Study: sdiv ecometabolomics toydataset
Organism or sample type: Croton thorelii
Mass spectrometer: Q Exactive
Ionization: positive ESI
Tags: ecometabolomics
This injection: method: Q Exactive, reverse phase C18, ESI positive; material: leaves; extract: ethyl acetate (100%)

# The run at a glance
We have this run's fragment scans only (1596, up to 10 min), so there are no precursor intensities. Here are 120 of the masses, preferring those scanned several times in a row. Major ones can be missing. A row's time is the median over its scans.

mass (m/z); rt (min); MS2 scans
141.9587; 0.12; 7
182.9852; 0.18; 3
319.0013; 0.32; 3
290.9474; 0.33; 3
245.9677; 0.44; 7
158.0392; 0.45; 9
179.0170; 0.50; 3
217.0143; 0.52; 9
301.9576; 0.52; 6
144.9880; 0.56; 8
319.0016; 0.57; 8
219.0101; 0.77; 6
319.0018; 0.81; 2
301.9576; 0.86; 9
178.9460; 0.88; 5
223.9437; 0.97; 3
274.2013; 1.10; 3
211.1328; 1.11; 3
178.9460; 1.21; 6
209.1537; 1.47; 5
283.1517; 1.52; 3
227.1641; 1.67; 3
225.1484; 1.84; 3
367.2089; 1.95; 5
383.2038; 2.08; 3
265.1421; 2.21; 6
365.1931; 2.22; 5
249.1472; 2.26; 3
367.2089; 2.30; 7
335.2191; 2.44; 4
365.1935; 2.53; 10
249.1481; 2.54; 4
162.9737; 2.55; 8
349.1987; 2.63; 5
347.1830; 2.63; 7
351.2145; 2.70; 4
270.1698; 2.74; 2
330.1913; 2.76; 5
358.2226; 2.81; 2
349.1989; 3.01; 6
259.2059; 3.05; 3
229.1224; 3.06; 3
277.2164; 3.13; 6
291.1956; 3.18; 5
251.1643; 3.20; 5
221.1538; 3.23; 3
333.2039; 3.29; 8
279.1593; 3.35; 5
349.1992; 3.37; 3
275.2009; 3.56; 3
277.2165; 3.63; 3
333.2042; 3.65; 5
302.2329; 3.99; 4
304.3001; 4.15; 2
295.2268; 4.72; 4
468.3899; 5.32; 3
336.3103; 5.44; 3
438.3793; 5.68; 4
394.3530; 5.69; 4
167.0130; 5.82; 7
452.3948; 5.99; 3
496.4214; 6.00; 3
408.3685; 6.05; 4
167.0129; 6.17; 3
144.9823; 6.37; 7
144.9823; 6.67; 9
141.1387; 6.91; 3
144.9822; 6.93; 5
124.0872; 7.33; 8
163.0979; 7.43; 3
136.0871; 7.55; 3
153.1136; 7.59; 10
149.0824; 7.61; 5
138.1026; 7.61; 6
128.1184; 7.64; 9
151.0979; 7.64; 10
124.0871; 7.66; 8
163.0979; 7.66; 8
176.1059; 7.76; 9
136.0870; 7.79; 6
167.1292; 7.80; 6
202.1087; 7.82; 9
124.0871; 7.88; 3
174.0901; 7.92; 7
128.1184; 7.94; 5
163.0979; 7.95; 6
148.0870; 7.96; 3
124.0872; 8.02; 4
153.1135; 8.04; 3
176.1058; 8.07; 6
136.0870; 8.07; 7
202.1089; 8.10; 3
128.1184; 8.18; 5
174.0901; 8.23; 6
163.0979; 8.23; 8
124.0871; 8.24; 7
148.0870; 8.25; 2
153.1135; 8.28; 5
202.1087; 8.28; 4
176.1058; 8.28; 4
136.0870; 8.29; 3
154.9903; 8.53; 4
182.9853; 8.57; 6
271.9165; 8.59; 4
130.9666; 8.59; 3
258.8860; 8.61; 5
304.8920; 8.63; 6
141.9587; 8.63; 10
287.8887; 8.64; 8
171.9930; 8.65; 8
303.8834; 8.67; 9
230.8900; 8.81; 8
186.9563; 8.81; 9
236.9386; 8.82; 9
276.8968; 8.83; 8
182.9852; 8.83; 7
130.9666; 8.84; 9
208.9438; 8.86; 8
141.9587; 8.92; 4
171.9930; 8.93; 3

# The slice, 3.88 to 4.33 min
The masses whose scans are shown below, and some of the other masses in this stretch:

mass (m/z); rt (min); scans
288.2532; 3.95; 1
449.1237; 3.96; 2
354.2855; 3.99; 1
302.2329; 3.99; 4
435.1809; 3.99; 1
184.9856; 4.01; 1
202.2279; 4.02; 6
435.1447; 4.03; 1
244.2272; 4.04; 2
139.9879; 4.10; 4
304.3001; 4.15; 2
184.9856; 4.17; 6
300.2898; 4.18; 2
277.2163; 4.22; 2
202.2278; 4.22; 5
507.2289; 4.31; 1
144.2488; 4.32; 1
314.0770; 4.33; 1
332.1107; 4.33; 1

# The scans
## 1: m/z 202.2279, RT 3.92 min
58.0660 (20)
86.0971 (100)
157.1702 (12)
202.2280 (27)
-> Composition C11H28N3+; not identified further. Estimated probability 1.00. Class: Organonitrogen compounds.
Peak formulas, by exact mass: m/z 202.2280 C11H28N3+ precursor | m/z 157.1702 C9H21N2+ | m/z 86.0971 C5H12N+ | m/z 58.0660 C3H8N+
Ranked candidates for C11H27N3 [M+H]+: 0.51 2,6,10-Trimethyl-2,6,10-triazaundecane, CN(C)CCCN(C)CCCN(C)C | 0.49 not listed

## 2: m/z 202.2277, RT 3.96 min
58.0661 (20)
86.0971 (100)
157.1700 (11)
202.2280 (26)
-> Composition C11H28N3+; not identified further. Estimated probability 1.00. Class: Organonitrogen compounds.
Peak formulas, by exact mass: m/z 202.2280 C11H28N3+ precursor | m/z 157.1700 C9H21N2+ | m/z 86.0971 C5H12N+ | m/z 58.0661 C3H8N+
Ranked candidates for C11H27N3 [M+H]+: 0.51 2,6,10-Trimethyl-2,6,10-triazaundecane, CN(C)CCCN(C)CCCN(C)C | 0.49 not listed

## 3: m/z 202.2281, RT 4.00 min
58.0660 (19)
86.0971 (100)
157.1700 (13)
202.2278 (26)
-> Composition C11H28N3+; not identified further. Estimated probability 1.00.
Peak formulas, by exact mass: m/z 202.2278 C11H28N3+ precursor | m/z 157.1700 C9H21N2+ | m/z 86.0971 C5H12N+ | m/z 58.0660 C3H8N+
Ranked candidates for C11H27N3 [M+H]+: 0.51 2,6,10-Trimethyl-2,6,10-triazaundecane, CN(C)CCCN(C)CCCN(C)C | 0.49 not listed

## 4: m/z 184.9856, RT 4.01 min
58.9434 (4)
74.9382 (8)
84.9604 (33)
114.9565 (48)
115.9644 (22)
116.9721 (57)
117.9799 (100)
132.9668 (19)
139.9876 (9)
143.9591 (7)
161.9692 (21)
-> Reads as inorganic or metal-containing ion. Estimated probability 0.80.

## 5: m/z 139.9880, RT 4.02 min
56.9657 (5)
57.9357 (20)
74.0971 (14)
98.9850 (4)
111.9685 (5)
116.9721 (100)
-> Reads as inorganic or metal-containing ion. Estimated probability 0.80.

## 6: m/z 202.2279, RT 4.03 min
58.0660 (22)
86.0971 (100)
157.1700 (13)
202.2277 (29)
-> Composition C11H28N3+; not identified further. Estimated probability 1.00.
Peak formulas, by exact mass: m/z 202.2277 C11H28N3+ precursor | m/z 157.1700 C9H21N2+ | m/z 86.0971 C5H12N+ | m/z 58.0660 C3H8N+
Ranked candidates for C11H27N3 [M+H]+: 0.51 2,6,10-Trimethyl-2,6,10-triazaundecane, CN(C)CCCN(C)CCCN(C)C | 0.49 not listed

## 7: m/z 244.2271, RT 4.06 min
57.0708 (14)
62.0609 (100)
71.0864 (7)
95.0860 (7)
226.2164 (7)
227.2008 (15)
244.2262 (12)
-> Neutral formula C14H29NO2 ([M+H]+); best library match N-lauroylethanolamine, SMILES C(O)CNC(=O)CCCCCCCCCCC. Shorthand NAE 12:0. Chain isomers are possible.
Peak formulas, by exact mass: m/z 244.2262 C14H30NO2+ precursor | m/z 227.2008 C14H27O2+ | m/z 226.2164 C14H28NO+ | m/z 95.0860 C7H11+ | m/z 71.0864 C5H11+ | m/z 62.0609 C2H8NO+ | m/z 57.0708 C4H9+

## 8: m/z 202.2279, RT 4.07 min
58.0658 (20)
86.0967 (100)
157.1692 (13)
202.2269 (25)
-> Composition C11H28N3+; not identified further. Estimated probability 1.00.
Peak formulas, by exact mass: m/z 202.2269 C11H28N3+ precursor | m/z 86.0967 C5H12N+ | m/z 58.0658 C3H8N+
Ranked candidates for C11H27N3 [M+H]+: 0.51 2,6,10-Trimethyl-2,6,10-triazaundecane, CN(C)CCCN(C)CCCN(C)C | 0.49 not listed

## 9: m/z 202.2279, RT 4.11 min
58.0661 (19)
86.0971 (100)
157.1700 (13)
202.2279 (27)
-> Composition C11H28N3+; not identified further. Estimated probability 1.00.
Peak formulas, by exact mass: m/z 202.2279 C11H28N3+ precursor | m/z 157.1700 C9H21N2+ | m/z 86.0971 C5H12N+ | m/z 58.0661 C3H8N+
Ranked candidates for C11H27N3 [M+H]+: 0.51 2,6,10-Trimethyl-2,6,10-triazaundecane, CN(C)CCCN(C)CCCN(C)C | 0.49 not listed

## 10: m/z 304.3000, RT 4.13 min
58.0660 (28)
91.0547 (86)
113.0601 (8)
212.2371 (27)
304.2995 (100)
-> Benzododecinium, CCCCCCCCCCCC[N+](C)(C)Cc1ccccc1 or a close isomer (C21H38N, [M]+). Estimated probability 0.97. Class: Benzene and substituted derivatives.
Peak formulas, by exact mass: m/z 304.2995 C21H38N+ precursor | m/z 212.2371 C14H30N+ | m/z 91.0547 C7H7+ | m/z 58.0660 C3H8N+

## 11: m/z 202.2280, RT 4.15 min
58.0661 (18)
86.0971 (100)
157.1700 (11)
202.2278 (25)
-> Composition C11H28N3+; not identified further. Estimated probability 1.00.
Peak formulas, by exact mass: m/z 202.2278 C11H28N3+ precursor | m/z 157.1700 C9H21N2+ | m/z 86.0971 C5H12N+ | m/z 58.0661 C3H8N+
Ranked candidates for C11H27N3 [M+H]+: 0.51 2,6,10-Trimethyl-2,6,10-triazaundecane, CN(C)CCCN(C)CCCN(C)C | 0.49 not listed

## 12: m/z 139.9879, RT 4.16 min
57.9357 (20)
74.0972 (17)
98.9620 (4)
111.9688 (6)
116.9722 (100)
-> Reads as inorganic or metal-containing ion. Estimated probability 0.80.

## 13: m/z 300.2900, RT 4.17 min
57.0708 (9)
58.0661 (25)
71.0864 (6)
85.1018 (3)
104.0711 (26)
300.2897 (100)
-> Composition C18H38NO2+; not identified further. Estimated probability 1.00.
Peak formulas, by exact mass: m/z 300.2897 C18H38NO2+ precursor | m/z 104.0711 C4H10NO2+ | m/z 85.1018 C6H13+ | m/z 71.0864 C5H11+ | m/z 58.0661 C3H8N+ | m/z 57.0708 C4H9+
Ranked candidates: 0.06 laurcetium, CCCCCCCCCCCC[N+](C)(C)CC(=O)OCC as [M]+ | 0.04 carboxymethyl-dimethyl-tetradecylazanium, CCCCCCCCCCCCCC[N+](C)(C)CC(=O)O as [M+H]+ | 0.90 not listed

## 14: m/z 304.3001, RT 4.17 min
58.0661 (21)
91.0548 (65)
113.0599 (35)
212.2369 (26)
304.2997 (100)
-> Benzododecinium, CCCCCCCCCCCC[N+](C)(C)Cc1ccccc1 or a close isomer (C21H38N, [M]+). Estimated probability 0.98.
Peak formulas, by exact mass: m/z 304.2997 C21H38N+ precursor | m/z 212.2369 C14H30N+ | m/z 91.0548 C7H7+ | m/z 58.0661 C3H8N+

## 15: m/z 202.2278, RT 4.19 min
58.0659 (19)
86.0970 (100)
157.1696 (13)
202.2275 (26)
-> Composition C11H28N3+; not identified further. Estimated probability 1.00. Class: Organonitrogen compounds.
Peak formulas, by exact mass: m/z 202.2275 C11H28N3+ precursor | m/z 157.1696 C9H21N2+ | m/z 86.0970 C5H12N+ | m/z 58.0659 C3H8N+
Ranked candidates for C11H27N3 [M+H]+: 0.51 2,6,10-Trimethyl-2,6,10-triazaundecane, CN(C)CCCN(C)CCCN(C)C | 0.49 not listed

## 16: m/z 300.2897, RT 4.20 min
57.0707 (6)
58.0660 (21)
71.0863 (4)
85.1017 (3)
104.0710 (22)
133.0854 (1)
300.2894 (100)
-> Composition C18H38NO2+; not identified further. Estimated probability 1.00.
Peak formulas, by exact mass: m/z 300.2894 C18H38NO2+ precursor | m/z 104.0710 C4H10NO2+ | m/z 85.1017 C6H13+ | m/z 71.0863 C5H11+ | m/z 58.0660 C3H8N+ | m/z 57.0707 C4H9+
Ranked candidates: 0.06 laurcetium, CCCCCCCCCCCC[N+](C)(C)CC(=O)OCC as [M]+ | 0.04 carboxymethyl-dimethyl-tetradecylazanium, CCCCCCCCCCCCCC[N+](C)(C)CC(=O)O as [M+H]+ | 0.90 not listed

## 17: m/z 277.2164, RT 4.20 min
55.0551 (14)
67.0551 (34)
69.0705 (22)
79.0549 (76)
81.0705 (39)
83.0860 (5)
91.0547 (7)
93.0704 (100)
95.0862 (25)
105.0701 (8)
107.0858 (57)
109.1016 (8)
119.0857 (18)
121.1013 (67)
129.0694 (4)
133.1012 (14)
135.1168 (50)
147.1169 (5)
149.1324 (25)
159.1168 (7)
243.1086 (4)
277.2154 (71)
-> Lipid FA 18:3;O (C18H30O3, [M+H-H2O]+), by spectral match.
Peak formulas, by exact mass: m/z 277.2154 C18H29O2+ precursor | m/z 159.1168 C12H15+ | m/z 149.1324 C11H17+ | m/z 147.1169 C11H15+ | m/z 135.1168 C10H15+ | m/z 133.1012 C10H13+ | m/z 121.1013 C9H13+ | m/z 119.0857 C9H11+ | m/z 109.1016 C8H13+ | m/z 107.0858 C8H11+ | m/z 105.0701 C8H9+ | m/z 95.0862 C7H11+ | m/z 93.0704 C7H9+ | m/z 91.0547 C7H7+ | m/z 83.0860 C6H11+ | m/z 81.0705 C6H9+ | m/z 79.0549 C6H7+ | m/z 69.0705 C5H9+ | m/z 67.0551 C5H7+ | m/z 55.0551 C4H7+

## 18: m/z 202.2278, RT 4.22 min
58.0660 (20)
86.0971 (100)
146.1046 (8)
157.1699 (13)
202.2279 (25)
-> Composition C11H28N3+; not identified further. Estimated probability 1.00.
Peak formulas, by exact mass: m/z 202.2279 C11H28N3+ precursor | m/z 157.1699 C9H21N2+ | m/z 86.0971 C5H12N+ | m/z 58.0660 C3H8N+
Ranked candidates for C11H27N3 [M+H]+: 0.51 2,6,10-Trimethyl-2,6,10-triazaundecane, CN(C)CCCN(C)CCCN(C)C | 0.49 not listed

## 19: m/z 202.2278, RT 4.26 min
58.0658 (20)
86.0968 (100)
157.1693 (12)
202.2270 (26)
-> Composition C11H28N3+; not identified further. Estimated probability 1.00.
Peak formulas, by exact mass: m/z 202.2270 C11H28N3+ precursor | m/z 86.0968 C5H12N+ | m/z 58.0658 C3H8N+
Ranked candidates for C11H27N3 [M+H]+: 0.51 2,6,10-Trimethyl-2,6,10-triazaundecane, CN(C)CCCN(C)CCCN(C)C | 0.49 not listed

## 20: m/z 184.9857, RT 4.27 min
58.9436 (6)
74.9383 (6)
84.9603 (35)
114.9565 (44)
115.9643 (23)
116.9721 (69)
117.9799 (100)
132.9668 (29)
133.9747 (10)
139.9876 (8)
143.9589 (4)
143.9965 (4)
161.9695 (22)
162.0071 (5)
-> Reads as inorganic or metal-containing ion. Estimated probability 0.80.

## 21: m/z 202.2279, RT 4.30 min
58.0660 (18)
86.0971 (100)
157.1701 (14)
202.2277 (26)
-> Composition C11H28N3+; not identified further. Estimated probability 1.00.
Peak formulas, by exact mass: m/z 202.2277 C11H28N3+ precursor | m/z 157.1701 C9H21N2+ | m/z 86.0971 C5H12N+ | m/z 58.0660 C3H8N+
Ranked candidates for C11H27N3 [M+H]+: 0.51 2,6,10-Trimethyl-2,6,10-triazaundecane, CN(C)CCCN(C)CCCN(C)C | 0.49 not listed

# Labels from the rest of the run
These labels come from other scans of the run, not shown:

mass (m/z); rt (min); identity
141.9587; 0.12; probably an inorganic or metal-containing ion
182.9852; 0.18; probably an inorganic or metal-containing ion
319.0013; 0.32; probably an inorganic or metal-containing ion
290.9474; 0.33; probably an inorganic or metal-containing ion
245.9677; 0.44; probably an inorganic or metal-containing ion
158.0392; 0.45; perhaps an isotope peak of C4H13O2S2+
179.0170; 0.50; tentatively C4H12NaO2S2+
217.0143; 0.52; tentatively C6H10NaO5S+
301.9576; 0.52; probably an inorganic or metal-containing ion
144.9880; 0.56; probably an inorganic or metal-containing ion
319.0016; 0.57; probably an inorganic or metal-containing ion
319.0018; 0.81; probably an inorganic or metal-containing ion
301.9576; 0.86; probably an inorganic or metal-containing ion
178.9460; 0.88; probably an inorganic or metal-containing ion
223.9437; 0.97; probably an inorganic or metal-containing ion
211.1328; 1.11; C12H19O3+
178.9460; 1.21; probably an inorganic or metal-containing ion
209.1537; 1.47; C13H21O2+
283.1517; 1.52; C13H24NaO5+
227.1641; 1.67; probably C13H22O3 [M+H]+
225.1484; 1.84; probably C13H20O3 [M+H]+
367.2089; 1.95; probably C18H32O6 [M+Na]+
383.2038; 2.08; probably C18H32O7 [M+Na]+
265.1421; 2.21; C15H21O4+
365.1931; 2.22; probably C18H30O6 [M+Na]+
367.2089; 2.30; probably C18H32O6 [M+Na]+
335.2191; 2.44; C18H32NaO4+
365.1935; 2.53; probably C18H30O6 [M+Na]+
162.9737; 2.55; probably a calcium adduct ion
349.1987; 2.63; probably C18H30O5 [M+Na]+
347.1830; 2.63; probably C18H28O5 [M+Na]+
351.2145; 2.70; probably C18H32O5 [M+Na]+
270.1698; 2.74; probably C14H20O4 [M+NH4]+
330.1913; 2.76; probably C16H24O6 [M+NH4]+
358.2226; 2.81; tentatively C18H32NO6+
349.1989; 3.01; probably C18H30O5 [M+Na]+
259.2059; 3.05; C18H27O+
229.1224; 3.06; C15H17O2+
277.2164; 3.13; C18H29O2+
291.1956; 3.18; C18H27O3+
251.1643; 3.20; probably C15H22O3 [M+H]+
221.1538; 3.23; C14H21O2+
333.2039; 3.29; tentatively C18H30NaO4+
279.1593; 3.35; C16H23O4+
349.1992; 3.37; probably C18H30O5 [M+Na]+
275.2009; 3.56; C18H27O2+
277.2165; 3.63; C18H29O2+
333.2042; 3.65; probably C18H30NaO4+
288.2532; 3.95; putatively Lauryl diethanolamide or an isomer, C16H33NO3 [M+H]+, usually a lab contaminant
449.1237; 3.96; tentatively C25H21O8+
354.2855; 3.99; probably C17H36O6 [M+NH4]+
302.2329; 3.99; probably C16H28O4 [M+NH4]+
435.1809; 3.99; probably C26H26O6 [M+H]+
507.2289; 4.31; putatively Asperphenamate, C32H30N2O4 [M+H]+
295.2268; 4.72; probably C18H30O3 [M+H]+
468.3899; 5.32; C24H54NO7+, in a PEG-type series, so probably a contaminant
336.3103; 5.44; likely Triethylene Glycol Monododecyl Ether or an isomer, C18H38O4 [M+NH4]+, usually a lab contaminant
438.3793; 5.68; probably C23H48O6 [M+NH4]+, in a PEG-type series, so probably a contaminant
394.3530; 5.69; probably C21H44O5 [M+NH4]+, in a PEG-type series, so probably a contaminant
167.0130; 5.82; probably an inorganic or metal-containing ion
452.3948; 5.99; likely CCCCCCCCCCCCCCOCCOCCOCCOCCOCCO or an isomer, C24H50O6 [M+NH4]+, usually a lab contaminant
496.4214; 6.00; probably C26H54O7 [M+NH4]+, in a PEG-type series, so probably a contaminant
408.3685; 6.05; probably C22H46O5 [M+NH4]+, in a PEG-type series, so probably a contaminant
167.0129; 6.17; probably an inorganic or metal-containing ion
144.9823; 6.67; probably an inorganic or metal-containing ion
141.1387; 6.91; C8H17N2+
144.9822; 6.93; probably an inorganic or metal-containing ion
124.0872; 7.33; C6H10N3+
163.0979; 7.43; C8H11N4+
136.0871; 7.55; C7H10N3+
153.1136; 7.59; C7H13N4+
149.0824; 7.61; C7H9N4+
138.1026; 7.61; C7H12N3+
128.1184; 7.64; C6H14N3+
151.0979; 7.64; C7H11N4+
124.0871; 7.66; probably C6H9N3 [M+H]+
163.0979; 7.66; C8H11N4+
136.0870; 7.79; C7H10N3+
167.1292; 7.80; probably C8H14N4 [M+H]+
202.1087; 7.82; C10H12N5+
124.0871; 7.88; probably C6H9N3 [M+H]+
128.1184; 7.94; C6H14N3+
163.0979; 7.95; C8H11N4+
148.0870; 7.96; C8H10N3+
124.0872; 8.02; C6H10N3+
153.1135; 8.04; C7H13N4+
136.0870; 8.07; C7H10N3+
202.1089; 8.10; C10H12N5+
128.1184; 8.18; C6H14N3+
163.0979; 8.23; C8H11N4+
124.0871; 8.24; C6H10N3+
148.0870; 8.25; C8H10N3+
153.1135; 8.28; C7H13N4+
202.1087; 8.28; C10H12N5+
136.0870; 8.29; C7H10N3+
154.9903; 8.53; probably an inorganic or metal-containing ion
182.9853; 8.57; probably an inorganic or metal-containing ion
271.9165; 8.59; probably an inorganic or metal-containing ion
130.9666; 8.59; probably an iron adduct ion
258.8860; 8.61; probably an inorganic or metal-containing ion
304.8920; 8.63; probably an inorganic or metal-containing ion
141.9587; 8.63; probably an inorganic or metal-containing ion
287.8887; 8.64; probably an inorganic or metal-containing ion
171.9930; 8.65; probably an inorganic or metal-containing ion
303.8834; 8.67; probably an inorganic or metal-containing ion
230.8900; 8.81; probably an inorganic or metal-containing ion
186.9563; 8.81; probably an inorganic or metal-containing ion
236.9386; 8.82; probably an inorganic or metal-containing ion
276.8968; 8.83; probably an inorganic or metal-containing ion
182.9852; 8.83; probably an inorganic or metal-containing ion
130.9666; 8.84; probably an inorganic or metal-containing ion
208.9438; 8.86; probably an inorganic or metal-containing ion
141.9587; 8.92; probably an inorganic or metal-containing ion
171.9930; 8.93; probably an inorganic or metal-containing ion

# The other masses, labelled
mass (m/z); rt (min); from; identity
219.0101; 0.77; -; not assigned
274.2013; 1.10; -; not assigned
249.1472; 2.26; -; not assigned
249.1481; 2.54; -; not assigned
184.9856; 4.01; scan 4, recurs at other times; probably an inorganic or metal-containing ion (perhaps background, or a peak's tail)
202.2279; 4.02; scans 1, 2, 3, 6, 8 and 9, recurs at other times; C11H28N3+ (perhaps background, or a peak's tail)
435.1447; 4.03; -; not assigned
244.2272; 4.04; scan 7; putatively N-lauroylethanolamine or an isomer, C14H29NO2 [M+H]+
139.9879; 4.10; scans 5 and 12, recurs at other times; probably an inorganic or metal-containing ion (perhaps background, or a peak's tail)
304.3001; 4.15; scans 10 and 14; Benzododecinium or an isomer, C21H38N [M]+, usually a lab contaminant
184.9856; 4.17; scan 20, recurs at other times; probably an inorganic or metal-containing ion (perhaps background, or a peak's tail)
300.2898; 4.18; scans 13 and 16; C18H38NO2+
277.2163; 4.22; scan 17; putatively FA 18:3;O, C18H30O3 [M+H-H2O]+
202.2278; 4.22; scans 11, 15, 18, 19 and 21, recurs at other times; C11H28N3+ (perhaps background, or a peak's tail)
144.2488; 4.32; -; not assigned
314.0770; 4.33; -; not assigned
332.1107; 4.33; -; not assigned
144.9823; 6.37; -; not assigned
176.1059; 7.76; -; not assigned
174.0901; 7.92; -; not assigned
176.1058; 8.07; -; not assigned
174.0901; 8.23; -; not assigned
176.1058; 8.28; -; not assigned